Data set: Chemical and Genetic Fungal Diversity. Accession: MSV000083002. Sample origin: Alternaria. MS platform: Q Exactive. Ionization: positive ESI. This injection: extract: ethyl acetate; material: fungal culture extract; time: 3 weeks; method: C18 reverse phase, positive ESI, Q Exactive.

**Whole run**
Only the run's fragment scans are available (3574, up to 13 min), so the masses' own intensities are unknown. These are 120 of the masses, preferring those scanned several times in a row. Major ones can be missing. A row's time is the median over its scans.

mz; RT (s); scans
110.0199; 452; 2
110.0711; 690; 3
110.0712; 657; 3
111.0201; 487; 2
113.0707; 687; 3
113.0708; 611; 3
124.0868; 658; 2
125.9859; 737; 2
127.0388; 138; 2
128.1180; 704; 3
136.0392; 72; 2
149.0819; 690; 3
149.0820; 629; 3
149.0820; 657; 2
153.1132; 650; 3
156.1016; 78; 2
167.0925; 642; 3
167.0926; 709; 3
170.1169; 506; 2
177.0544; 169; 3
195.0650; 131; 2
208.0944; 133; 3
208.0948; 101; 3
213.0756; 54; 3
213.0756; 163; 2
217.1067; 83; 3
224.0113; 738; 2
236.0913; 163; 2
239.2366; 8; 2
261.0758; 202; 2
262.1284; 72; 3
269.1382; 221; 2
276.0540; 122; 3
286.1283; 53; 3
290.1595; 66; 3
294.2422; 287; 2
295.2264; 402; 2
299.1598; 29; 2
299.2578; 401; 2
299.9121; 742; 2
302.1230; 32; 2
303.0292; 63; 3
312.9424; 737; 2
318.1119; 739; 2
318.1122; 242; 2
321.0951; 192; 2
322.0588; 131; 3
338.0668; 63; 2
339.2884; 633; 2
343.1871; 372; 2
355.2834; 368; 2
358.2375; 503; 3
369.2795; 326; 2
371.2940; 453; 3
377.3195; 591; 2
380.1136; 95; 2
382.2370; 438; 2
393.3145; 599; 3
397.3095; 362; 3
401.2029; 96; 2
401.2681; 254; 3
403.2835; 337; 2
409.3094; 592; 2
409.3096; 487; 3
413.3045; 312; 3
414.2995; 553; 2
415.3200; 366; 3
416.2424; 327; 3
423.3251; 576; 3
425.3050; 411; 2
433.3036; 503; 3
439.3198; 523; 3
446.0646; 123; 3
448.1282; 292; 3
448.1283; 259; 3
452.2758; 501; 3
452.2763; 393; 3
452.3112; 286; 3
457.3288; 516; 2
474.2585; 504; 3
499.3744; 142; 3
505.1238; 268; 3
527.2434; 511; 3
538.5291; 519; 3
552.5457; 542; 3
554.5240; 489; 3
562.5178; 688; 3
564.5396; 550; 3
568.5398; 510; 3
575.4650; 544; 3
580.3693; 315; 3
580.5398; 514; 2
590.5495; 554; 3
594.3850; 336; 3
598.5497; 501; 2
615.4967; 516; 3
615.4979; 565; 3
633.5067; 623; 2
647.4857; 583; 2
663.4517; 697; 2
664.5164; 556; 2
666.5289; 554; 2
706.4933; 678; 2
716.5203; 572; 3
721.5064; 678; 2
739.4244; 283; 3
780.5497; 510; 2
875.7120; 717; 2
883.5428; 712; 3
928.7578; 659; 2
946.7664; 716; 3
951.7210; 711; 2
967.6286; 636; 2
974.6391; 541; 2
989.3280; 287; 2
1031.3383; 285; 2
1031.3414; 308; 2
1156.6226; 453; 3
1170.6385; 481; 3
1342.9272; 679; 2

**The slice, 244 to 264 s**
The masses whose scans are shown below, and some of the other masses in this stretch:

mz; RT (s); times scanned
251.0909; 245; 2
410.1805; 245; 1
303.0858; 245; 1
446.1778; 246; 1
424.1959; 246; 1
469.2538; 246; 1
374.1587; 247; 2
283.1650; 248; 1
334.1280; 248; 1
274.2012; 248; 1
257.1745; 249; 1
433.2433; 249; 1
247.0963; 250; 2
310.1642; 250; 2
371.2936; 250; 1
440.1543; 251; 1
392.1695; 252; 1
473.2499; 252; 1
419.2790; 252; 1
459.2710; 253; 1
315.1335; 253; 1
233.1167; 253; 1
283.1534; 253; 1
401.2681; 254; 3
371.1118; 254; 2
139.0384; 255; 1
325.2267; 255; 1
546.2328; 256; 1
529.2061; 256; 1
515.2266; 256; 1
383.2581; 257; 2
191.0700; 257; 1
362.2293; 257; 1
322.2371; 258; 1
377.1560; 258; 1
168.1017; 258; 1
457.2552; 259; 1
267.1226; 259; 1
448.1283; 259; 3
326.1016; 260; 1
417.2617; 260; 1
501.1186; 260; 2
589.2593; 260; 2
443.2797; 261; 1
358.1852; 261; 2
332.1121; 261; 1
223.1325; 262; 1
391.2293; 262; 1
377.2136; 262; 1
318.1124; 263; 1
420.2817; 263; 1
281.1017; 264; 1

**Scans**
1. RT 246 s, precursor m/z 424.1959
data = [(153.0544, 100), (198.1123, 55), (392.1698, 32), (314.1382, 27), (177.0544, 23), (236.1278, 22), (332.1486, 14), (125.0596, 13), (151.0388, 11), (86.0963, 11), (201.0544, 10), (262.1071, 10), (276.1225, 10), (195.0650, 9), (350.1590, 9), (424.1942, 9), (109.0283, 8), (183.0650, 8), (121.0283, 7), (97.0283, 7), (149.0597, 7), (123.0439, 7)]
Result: Composition C21H30NO8+; not identified further. Confidence 0.99.
Peak assignments:
- 86.0963: C5H12N+
- 97.0283: C5H5O2+
- 109.0283: C6H5O2+
- 121.0283: C7H5O2+
- 123.0439: C7H7O2+
- 125.0596: C7H9O2+
- 149.0597: C9H9O2+
- 151.0388: C8H7O3+
- 153.0544: C8H9O3+
- 177.0544: C10H9O3+
- 183.0650: C9H11O4+
- 195.0650: C10H11O4+
- 198.1123: C10H16NO3+
- 201.0544: C12H9O3+
- 236.1278: C13H18NO3+
- 262.1071: C14H16NO4+
- 276.1225: C15H18NO4+
- 314.1382: C18H20NO4+
- 332.1486: C18H22NO5+ (C3H8O3 lost)
- 350.1590: C18H24NO6+ (C3H6O2 lost)
- 392.1698: C20H26NO7+ (CH4O lost)
- 424.1942: precursor

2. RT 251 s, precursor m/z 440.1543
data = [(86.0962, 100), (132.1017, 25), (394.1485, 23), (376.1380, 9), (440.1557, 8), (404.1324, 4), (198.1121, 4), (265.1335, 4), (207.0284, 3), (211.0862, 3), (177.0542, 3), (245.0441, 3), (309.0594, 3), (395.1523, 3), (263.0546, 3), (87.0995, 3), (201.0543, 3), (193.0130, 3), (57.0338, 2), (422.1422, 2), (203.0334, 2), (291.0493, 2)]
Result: Ion C20H26NO10+, likely [M+H]+ of C20H25NO10; structure open. Confidence 0.94. Likely class: Carboxylic acids and derivatives.
Peak assignments:
- 86.0962: C5H12N+
- 132.1017: C6H14NO2+
- 198.1121: C10H16NO3+
- 376.1380: C19H22NO7+ (CH2O2 + H2O lost)
- 394.1485: C19H24NO8+ (CH2O2 lost)
- 404.1324: C20H22NO8+ (2 H2O lost)
- 440.1557: precursor

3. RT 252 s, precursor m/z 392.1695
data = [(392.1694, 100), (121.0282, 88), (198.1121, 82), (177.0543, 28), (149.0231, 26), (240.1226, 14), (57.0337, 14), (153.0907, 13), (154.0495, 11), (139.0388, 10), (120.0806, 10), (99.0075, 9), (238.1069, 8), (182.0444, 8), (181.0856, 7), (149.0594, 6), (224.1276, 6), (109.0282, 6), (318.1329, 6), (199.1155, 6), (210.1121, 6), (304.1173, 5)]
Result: Ion C20H26NO7+, likely [M+H]+ of C20H25NO7; structure open. Confidence 0.93.
Peak assignments:
- 57.0337: C3H5O+
- 99.0075: C4H3O3+
- 109.0282: C6H5O2+
- 120.0806: C8H10N+
- 121.0282: C7H5O2+
- 139.0388: C7H7O3+
- 149.0231: C8H5O3+
- 149.0594: C9H9O2+
- 153.0907: C9H13O2+
- 154.0495: C7H8NO3+
- 177.0543: C10H9O3+
- 181.0856: C10H13O3+
- 182.0444: C8H8NO4+
- 198.1121: C10H16NO3+
- 210.1121: C11H16NO3+
- 224.1276: C12H18NO3+
- 238.1069: C12H16NO4+
- 240.1226: C12H18NO4+
- 304.1173: C16H18NO5+ (C4H8O2 lost)
- 318.1329: C17H20NO5+ (C3H6O2 lost)
- 392.1694: precursor

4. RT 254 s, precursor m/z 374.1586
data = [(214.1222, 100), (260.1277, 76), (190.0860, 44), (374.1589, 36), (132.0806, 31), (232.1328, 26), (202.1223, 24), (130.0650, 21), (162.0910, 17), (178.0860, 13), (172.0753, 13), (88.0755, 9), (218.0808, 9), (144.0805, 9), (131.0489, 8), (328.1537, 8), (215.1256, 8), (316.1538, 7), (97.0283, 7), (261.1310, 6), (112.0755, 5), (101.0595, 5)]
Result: Ion C20H24NO6+, likely [M+H]+ of C20H23NO6; structure open. Confidence 0.81.
Peak assignments:
- 88.0755: C4H10NO+
- 97.0283: C5H5O2+
- 101.0595: C5H9O2+
- 112.0755: C6H10NO+
- 130.0650: C9H8N+
- 131.0489: C9H7O+
- 132.0806: C9H10N+
- 144.0805: C10H10N+
- 162.0910: C10H12NO+
- 172.0753: C11H10NO+
- 178.0860: C10H12NO2+
- 190.0860: C11H12NO2+
- 202.1223: C13H16NO+
- 214.1222: C14H16NO+
- 218.0808: C12H12NO3+
- 232.1328: C14H18NO2+
- 260.1277: C15H18NO3+
- 316.1538: C18H22NO4+ (C2H2O2 lost)
- 328.1537: C19H22NO4+ (CH2O2 lost)
- 374.1589: precursor

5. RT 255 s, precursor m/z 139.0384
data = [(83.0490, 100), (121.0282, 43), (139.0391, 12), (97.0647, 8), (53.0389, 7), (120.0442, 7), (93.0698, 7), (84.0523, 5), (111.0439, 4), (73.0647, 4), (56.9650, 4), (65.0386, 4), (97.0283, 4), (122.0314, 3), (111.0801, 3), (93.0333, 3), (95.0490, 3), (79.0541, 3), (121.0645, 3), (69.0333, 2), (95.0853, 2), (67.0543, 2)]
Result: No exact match. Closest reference: 3,4-Dihydroxymandelic acid, O=C(O)C(O)c1ccc(O)c(O)c1 ([M+H-H2O]+ 167.0339), shifted by -27.9949 (-CO). Ion formula C7H7O3+. The formula is firmer than the structure.
Peak assignments:
- 65.0386: C5H5+ (C2H2O3 lost)
- 67.0543: C5H7+ (C2O3 lost)
- 83.0490: C5H7O+ (C2O2 lost)
- 93.0333: C6H5O+ (CH2O2 lost)
- 95.0490: C6H7O+ (CO2 lost)
- 111.0439: C6H7O2+ (CO lost)
- 121.0282: C7H5O2+ (H2O lost)
- 139.0391: precursor

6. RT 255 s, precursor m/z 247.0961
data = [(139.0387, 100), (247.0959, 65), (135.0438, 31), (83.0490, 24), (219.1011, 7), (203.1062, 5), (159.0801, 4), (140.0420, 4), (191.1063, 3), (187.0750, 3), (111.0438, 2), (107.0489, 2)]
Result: Composition C14H15O4+; not identified further. Confidence 1.00.
Peak assignments:
- 83.0490: C5H7O+
- 135.0438: C8H7O2+
- 139.0387: C7H7O3+
- 203.1062: C13H15O2+ (CO2 lost)
- 219.1011: C13H15O3+ (CO lost)
- 247.0959: precursor

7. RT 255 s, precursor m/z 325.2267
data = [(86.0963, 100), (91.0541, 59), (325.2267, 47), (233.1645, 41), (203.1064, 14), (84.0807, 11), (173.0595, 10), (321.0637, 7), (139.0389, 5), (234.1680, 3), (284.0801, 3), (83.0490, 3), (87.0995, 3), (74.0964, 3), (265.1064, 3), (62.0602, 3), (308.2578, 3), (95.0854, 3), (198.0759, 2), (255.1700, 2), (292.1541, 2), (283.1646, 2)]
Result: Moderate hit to Denatonium, CC[N+](CC)(CC(=O)Nc1c(C)cccc1C)Cc1ccccc1; C21H29N2O as [M]+. The formula is firmer than the structure. Belongs to Carboxylic acids and derivatives.
Peak assignments:
- 84.0807: C5H10N+
- 86.0963: C5H12N+
- 91.0541: C7H7+
- 233.1645: C14H21N2O+ (C7H8 lost)
- 325.2267: precursor

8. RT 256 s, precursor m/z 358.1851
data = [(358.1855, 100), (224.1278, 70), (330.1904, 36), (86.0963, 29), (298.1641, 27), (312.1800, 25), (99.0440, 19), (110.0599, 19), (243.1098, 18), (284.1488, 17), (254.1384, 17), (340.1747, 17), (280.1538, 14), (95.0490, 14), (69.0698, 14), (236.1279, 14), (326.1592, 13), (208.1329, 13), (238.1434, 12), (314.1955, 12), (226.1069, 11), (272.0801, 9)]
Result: Composition C17H28NO7+; not identified further. Confidence 0.99.
Peak assignments:
- 69.0698: C5H9+
- 86.0963: C5H12N+
- 95.0490: C6H7O+
- 99.0440: C5H7O2+
- 110.0599: C6H8NO+
- 208.1329: C12H18NO2+
- 224.1278: C12H18NO3+
- 226.1069: C11H16NO4+
- 236.1279: C13H18NO3+
- 238.1434: C13H20NO3+
- 243.1098: C11H17NO5+•
- 254.1384: C13H20NO4+
- 280.1538: C15H22NO4+ (C2H6O3 lost)
- 284.1488: C14H22NO5+ (C3H6O2 lost)
- 298.1641: C15H24NO5+ (C2H4O2 lost)
- 312.1800: C16H26NO5+ (CH2O2 lost)
- 314.1955: C16H28NO5+ (CO2 lost)
- 326.1592: C16H24NO6+ (CH4O lost)
- 330.1904: C16H28NO6+ (CO lost)
- 340.1747: C17H26NO6+ (H2O lost)
- 358.1855: precursor

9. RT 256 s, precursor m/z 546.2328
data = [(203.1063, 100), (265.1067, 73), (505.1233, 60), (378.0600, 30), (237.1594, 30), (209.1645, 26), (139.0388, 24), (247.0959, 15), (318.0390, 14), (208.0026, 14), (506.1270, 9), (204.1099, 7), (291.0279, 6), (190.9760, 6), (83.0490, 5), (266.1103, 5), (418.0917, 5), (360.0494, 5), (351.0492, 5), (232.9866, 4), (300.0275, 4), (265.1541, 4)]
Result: Ion C28H36NO10+, likely [2M+NH4]+ of C14H16O5; structure open. This ion alone may not settle the call. Confidence 0.91.
Peak assignments:
- 83.0490: C5H7O+
- 139.0388: C7H7O3+
- 203.1063: C13H15O2+
- 247.0959: C14H15O4+
- 265.1067: C14H17O5+

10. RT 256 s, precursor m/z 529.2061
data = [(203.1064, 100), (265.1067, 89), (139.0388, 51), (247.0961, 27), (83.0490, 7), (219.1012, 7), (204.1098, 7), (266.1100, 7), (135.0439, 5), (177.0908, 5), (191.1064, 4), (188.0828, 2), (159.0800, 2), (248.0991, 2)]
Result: Elutes with scan 9, and together they fit one molecule, C14H16O5, as [2M+NH4]+ there and [2M+H]+ here. That would make the ion C28H33O10+.
Peak assignments:
- 83.0490: C5H7O+
- 135.0439: C8H7O2+
- 139.0388: C7H7O3+
- 177.0908: C11H13O2+
- 191.1064: C12H15O2+
- 203.1064: C13H15O2+
- 219.1012: C13H15O3+
- 247.0961: C14H15O4+
- 265.1067: C14H17O5+

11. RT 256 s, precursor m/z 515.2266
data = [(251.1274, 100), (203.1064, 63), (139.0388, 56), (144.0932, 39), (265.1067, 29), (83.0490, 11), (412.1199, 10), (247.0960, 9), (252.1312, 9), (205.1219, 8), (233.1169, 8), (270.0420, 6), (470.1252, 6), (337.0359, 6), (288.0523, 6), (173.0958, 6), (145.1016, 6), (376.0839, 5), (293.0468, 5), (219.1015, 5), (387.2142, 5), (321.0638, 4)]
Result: Composition C28H35O9+; not identified further. Confidence 0.93.
Peak assignments:
- 83.0490: C5H7O+
- 139.0388: C7H7O3+
- 144.0932: C11H12+•
- 145.1016: C11H13+
- 173.0958: C12H13O+
- 203.1064: C13H15O2+
- 205.1219: C13H17O2+
- 219.1015: C13H15O3+
- 233.1169: C14H17O3+
- 247.0960: C14H15O4+
- 251.1274: C14H19O4+
- 265.1067: C14H17O5+

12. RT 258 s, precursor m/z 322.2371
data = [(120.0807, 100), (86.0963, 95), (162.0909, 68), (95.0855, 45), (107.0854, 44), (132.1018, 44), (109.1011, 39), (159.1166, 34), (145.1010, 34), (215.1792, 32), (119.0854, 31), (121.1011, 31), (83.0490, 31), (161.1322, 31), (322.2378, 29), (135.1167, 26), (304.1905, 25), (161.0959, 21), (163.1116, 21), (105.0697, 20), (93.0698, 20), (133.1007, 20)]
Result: Ion C19H32NO3+, likely [M+H]+ of C19H31NO3; structure open. Confidence 0.84.
Peak assignments:
- 83.0490: C5H7O+
- 86.0963: C5H12N+
- 93.0698: C7H9+
- 95.0855: C7H11+
- 105.0697: C8H9+
- 107.0854: C8H11+
- 109.1011: C8H13+
- 119.0854: C9H11+
- 120.0807: C8H10N+
- 132.1018: C6H14NO2+
- 133.1007: C10H13+
- 135.1167: C10H15+
- 145.1010: C11H13+
- 159.1166: C12H15+
- 161.0959: C11H13O+
- 161.1322: C12H17+
- 162.0909: C10H12NO+
- 163.1116: C11H15O+
- 215.1792: C16H23+
- 322.2378: precursor

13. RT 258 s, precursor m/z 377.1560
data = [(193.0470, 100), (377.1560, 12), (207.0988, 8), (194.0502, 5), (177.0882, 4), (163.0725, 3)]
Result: Ion C18H26NaO7+, likely [M+Na]+ of C18H26O7; structure open. Confidence 0.95.
Peak assignments:
- 177.0882: C9H14NaO2+
- 193.0470: C8H10NaO4+
- 207.0988: C10H16NaO3+
- 377.1560: precursor

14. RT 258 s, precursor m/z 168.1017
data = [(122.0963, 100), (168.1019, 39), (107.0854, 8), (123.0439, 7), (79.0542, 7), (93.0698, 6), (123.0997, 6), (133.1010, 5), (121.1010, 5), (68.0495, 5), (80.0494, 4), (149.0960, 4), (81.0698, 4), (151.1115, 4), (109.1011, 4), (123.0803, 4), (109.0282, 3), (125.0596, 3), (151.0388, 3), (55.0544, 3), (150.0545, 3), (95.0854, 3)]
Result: Ion C9H14NO2+, likely [M+H]+ of C9H13NO2; structure open. Confidence 0.93.
Peak assignments:
- 68.0495: C4H6N+
- 79.0542: C6H7+ (C3H7NO2 lost)
- 80.0494: C5H6N+ (C4H8O2 lost)
- 93.0698: C7H9+ (C2H5NO2 lost)
- 107.0854: C8H11+ (CH3NO2 lost)
- 122.0963: C8H12N+ (CH2O2 lost)
- 123.0439: C7H7O2+ (C2H7N lost)
- 168.1019: precursor

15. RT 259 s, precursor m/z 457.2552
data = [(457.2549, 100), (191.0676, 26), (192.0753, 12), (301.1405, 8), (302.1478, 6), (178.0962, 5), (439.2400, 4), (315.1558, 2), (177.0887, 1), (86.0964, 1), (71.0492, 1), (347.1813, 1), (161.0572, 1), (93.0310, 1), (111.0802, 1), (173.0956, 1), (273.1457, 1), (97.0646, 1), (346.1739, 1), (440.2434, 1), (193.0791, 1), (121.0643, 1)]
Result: Ion C25H38NaO6+, likely [M+Na]+ of C25H38O6; structure open. Confidence 0.97.
Peak assignments:
- 71.0492: C4H7O+
- 161.0572: C8H10NaO2+
- 177.0887: C9H14NaO2+
- 191.0676: C9H12NaO3+
- 301.1405: C16H22NaO4+
- 302.1478: C16H23NaO4+•
- 315.1558: C17H24NaO4+
- 347.1813: C18H28NaO5+
- 457.2549: precursor

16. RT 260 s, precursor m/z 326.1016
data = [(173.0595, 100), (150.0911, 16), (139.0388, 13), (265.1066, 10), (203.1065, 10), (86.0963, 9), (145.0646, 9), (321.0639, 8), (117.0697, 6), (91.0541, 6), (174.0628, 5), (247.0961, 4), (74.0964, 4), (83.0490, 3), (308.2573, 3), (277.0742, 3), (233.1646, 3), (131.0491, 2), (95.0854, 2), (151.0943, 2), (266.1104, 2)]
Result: Composition C18H16NO5+; not identified further. Confidence 1.00.
Peak assignments:
- 91.0541: C7H7+
- 117.0697: C9H9+
- 139.0388: C7H7O3+
- 145.0646: C10H9O+
- 173.0595: C11H9O2+

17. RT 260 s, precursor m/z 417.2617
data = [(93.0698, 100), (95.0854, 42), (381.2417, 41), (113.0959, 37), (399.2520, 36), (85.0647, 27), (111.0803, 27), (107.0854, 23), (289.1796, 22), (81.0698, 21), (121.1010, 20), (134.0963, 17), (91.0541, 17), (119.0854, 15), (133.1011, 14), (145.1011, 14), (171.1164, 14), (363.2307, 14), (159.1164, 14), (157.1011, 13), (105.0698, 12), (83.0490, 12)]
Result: Composition C25H37O5+; not identified further. Confidence 1.00.
Peak assignments:
- 81.0698: C6H9+
- 83.0490: C5H7O+
- 85.0647: C5H9O+
- 91.0541: C7H7+
- 93.0698: C7H9+
- 95.0854: C7H11+
- 105.0698: C8H9+
- 107.0854: C8H11+
- 111.0803: C7H11O+
- 113.0959: C7H13O+
- 119.0854: C9H11+
- 133.1011: C10H13+
- 145.1011: C11H13+
- 157.1011: C12H13+
- 159.1164: C12H15+
- 171.1164: C13H15+
- 289.1796: C18H25O3+
- 363.2307: C25H31O2+ (3 H2O lost)
- 381.2417: C25H33O3+ (2 H2O lost)
- 399.2520: C25H35O4+ (H2O lost)

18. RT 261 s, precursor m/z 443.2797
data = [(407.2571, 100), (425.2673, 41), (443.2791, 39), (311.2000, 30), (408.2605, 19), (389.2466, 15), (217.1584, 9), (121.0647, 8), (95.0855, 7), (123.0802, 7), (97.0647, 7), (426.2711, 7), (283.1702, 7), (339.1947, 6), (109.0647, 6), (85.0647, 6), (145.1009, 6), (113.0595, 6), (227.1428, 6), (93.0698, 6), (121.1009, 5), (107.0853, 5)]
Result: Composition C27H39O5+; not identified further. Confidence 1.00.
Peak assignments:
- 85.0647: C5H9O+
- 93.0698: C7H9+
- 95.0855: C7H11+
- 97.0647: C6H9O+
- 107.0853: C8H11+
- 109.0647: C7H9O+
- 113.0595: C6H9O2+
- 121.0647: C8H9O+
- 123.0802: C8H11O+
- 145.1009: C11H13+
- 217.1584: C15H21O+
- 227.1428: C16H19O+
- 311.2000: C21H27O2+
- 339.1947: C22H27O3+
- 389.2466: C27H33O2+ (3 H2O lost)
- 407.2571: C27H35O3+ (2 H2O lost)
- 425.2673: C27H37O4+ (H2O lost)
- 443.2791: precursor

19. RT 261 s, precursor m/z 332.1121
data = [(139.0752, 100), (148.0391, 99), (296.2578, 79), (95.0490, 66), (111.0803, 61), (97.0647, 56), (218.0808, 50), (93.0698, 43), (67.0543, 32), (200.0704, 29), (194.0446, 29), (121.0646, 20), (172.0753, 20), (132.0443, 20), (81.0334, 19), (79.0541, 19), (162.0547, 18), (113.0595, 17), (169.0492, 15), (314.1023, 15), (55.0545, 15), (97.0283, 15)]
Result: Composition C17H18NO6+; not identified further. Confidence 0.98.
Peak assignments:
- 55.0545: C4H7+
- 67.0543: C5H7+
- 79.0541: C6H7+
- 81.0334: C5H5O+
- 93.0698: C7H9+
- 95.0490: C6H7O+
- 97.0283: C5H5O2+
- 97.0647: C6H9O+
- 111.0803: C7H11O+
- 113.0595: C6H9O2+
- 121.0646: C8H9O+
- 132.0443: C8H6NO+
- 139.0752: C8H11O2+
- 148.0391: C8H6NO2+
- 162.0547: C9H8NO2+
- 169.0492: C8H9O4+
- 172.0753: C11H10NO+
- 194.0446: C9H8NO4+
- 200.0704: C12H10NO2+
- 218.0808: C12H12NO3+
- 314.1023: C17H16NO5+ (H2O lost)

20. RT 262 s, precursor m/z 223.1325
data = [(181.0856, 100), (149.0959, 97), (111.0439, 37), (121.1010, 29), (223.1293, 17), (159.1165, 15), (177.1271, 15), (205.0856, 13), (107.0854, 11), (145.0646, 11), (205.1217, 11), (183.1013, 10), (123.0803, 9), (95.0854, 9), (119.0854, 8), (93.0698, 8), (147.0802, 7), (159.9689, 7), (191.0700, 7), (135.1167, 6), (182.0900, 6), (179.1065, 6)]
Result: Composition C13H19O3+; not identified further. Confidence 1.00.
Peak assignments:
- 93.0698: C7H9+
- 95.0854: C7H11+
- 107.0854: C8H11+
- 111.0439: C6H7O2+
- 119.0854: C9H11+
- 123.0803: C8H11O+
- 135.1167: C10H15+ (C3H4O3 lost)
- 145.0646: C10H9O+
- 147.0802: C10H11O+ (C3H8O2 lost)
- 149.0959: C10H13O+ (C3H6O2 lost)
- 159.1165: C12H15+ (CH2O2 + H2O lost)
- 177.1271: C12H17O+ (CH2O2 lost)
- 179.1065: C11H15O2+ (C2H4O lost)
- 181.0856: C10H13O3+ (C3H6 lost)
- 183.1013: C10H15O3+ (C3H4 lost)
- 205.1217: C13H17O2+ (H2O lost)

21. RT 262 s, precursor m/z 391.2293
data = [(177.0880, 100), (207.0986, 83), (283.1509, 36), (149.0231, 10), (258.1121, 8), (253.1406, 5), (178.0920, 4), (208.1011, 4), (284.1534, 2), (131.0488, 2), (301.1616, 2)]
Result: [M+H]+ of Hexa(methoxymethyl)melamine (C15H30N6O6); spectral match. COCN(COC)c1nc(N(COC)COC)nc(N(COC)COC)n1. (Organic nitrogen compounds > Organonitrogen compounds).
Peak assignments:
- 177.0880: C7H9N6+
- 207.0986: C8H11N6O+
- 301.1616: C11H21N6O4+ (C4H10O2 lost)

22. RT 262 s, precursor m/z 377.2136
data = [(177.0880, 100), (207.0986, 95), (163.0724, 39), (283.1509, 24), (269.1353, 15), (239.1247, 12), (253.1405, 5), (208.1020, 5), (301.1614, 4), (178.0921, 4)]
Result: C14H28N6O6, [M+H]+, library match (level 2). SMILES COCN(CO)c1nc(N(COC)COC)nc(N(COC)COC)n1.
Peak assignments:
- 163.0724: C6H7N6+
- 177.0880: C7H9N6+
- 207.0986: C8H11N6O+
- 283.1509: C11H19N6O3+
- 301.1614: C11H21N6O4+ (C3H8O2 lost)

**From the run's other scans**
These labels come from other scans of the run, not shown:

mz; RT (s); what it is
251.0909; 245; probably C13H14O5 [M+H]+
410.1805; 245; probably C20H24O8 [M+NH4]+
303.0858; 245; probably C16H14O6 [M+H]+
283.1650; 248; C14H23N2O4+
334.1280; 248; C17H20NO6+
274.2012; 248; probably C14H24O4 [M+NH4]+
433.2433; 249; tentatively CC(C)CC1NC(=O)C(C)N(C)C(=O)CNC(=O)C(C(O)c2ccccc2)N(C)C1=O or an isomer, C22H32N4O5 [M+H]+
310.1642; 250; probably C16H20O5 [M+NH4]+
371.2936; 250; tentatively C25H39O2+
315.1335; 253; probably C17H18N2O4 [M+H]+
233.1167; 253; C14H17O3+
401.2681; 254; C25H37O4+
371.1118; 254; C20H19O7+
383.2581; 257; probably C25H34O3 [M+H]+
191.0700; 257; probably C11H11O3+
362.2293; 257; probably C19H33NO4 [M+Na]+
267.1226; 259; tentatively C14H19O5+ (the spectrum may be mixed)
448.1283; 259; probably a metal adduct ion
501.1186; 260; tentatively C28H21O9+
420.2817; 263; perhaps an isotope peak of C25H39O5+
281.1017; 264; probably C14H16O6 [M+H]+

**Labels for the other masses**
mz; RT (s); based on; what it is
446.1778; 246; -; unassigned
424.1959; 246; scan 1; C21H30NO8+
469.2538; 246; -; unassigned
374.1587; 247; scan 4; probably C20H23NO6 [M+H]+
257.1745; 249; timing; probably [M+H]+ of the molecule that gives 274.2012 (C14H24O4)
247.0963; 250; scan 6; C14H15O4+
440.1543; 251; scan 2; probably C20H25NO10 [M+H]+
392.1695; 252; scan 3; probably C20H25NO7 [M+H]+
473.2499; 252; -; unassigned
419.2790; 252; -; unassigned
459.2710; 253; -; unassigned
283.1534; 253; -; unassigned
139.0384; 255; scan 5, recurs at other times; C7H7O3+ (perhaps background, or a peak's tail)
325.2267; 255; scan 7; tentatively Denatonium or an isomer, C21H29N2O [M]+, usually a lab contaminant
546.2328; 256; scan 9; probably C14H16O5 [2M+NH4]+
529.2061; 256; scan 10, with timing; probably [2M+H]+ of the molecule that gives 546.2328 (C14H16O5)
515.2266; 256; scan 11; C28H35O9+
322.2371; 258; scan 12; probably C19H31NO3 [M+H]+
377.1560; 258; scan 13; probably C18H26O7 [M+Na]+
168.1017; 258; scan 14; probably C9H13NO2 [M+H]+
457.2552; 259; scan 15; probably C25H38O6 [M+Na]+
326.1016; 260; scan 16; C18H16NO5+
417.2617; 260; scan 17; C25H37O5+
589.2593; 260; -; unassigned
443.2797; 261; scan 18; C27H39O5+
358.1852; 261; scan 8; C17H28NO7+
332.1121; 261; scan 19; C17H18NO6+
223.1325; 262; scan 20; C13H19O3+
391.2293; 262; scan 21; putatively Hexa(methoxymethyl)melamine, C15H30N6O6 [M+H]+, usually a lab contaminant
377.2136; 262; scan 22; putatively COCN(CO)c1nc(N(COC)COC)nc(N(COC)COC)n1, C14H28N6O6 [M+H]+, usually a lab contaminant
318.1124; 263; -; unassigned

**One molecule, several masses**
- At 248 s, 2 masses probably come from one molecule, C14H24O4: 274.2012 [M+NH4]+ and 257.1745 [M+H]+.
- At 256 s, 2 masses probably come from one molecule, C14H16O5: 546.2328 [2M+NH4]+ and 529.2061 [2M+H]+.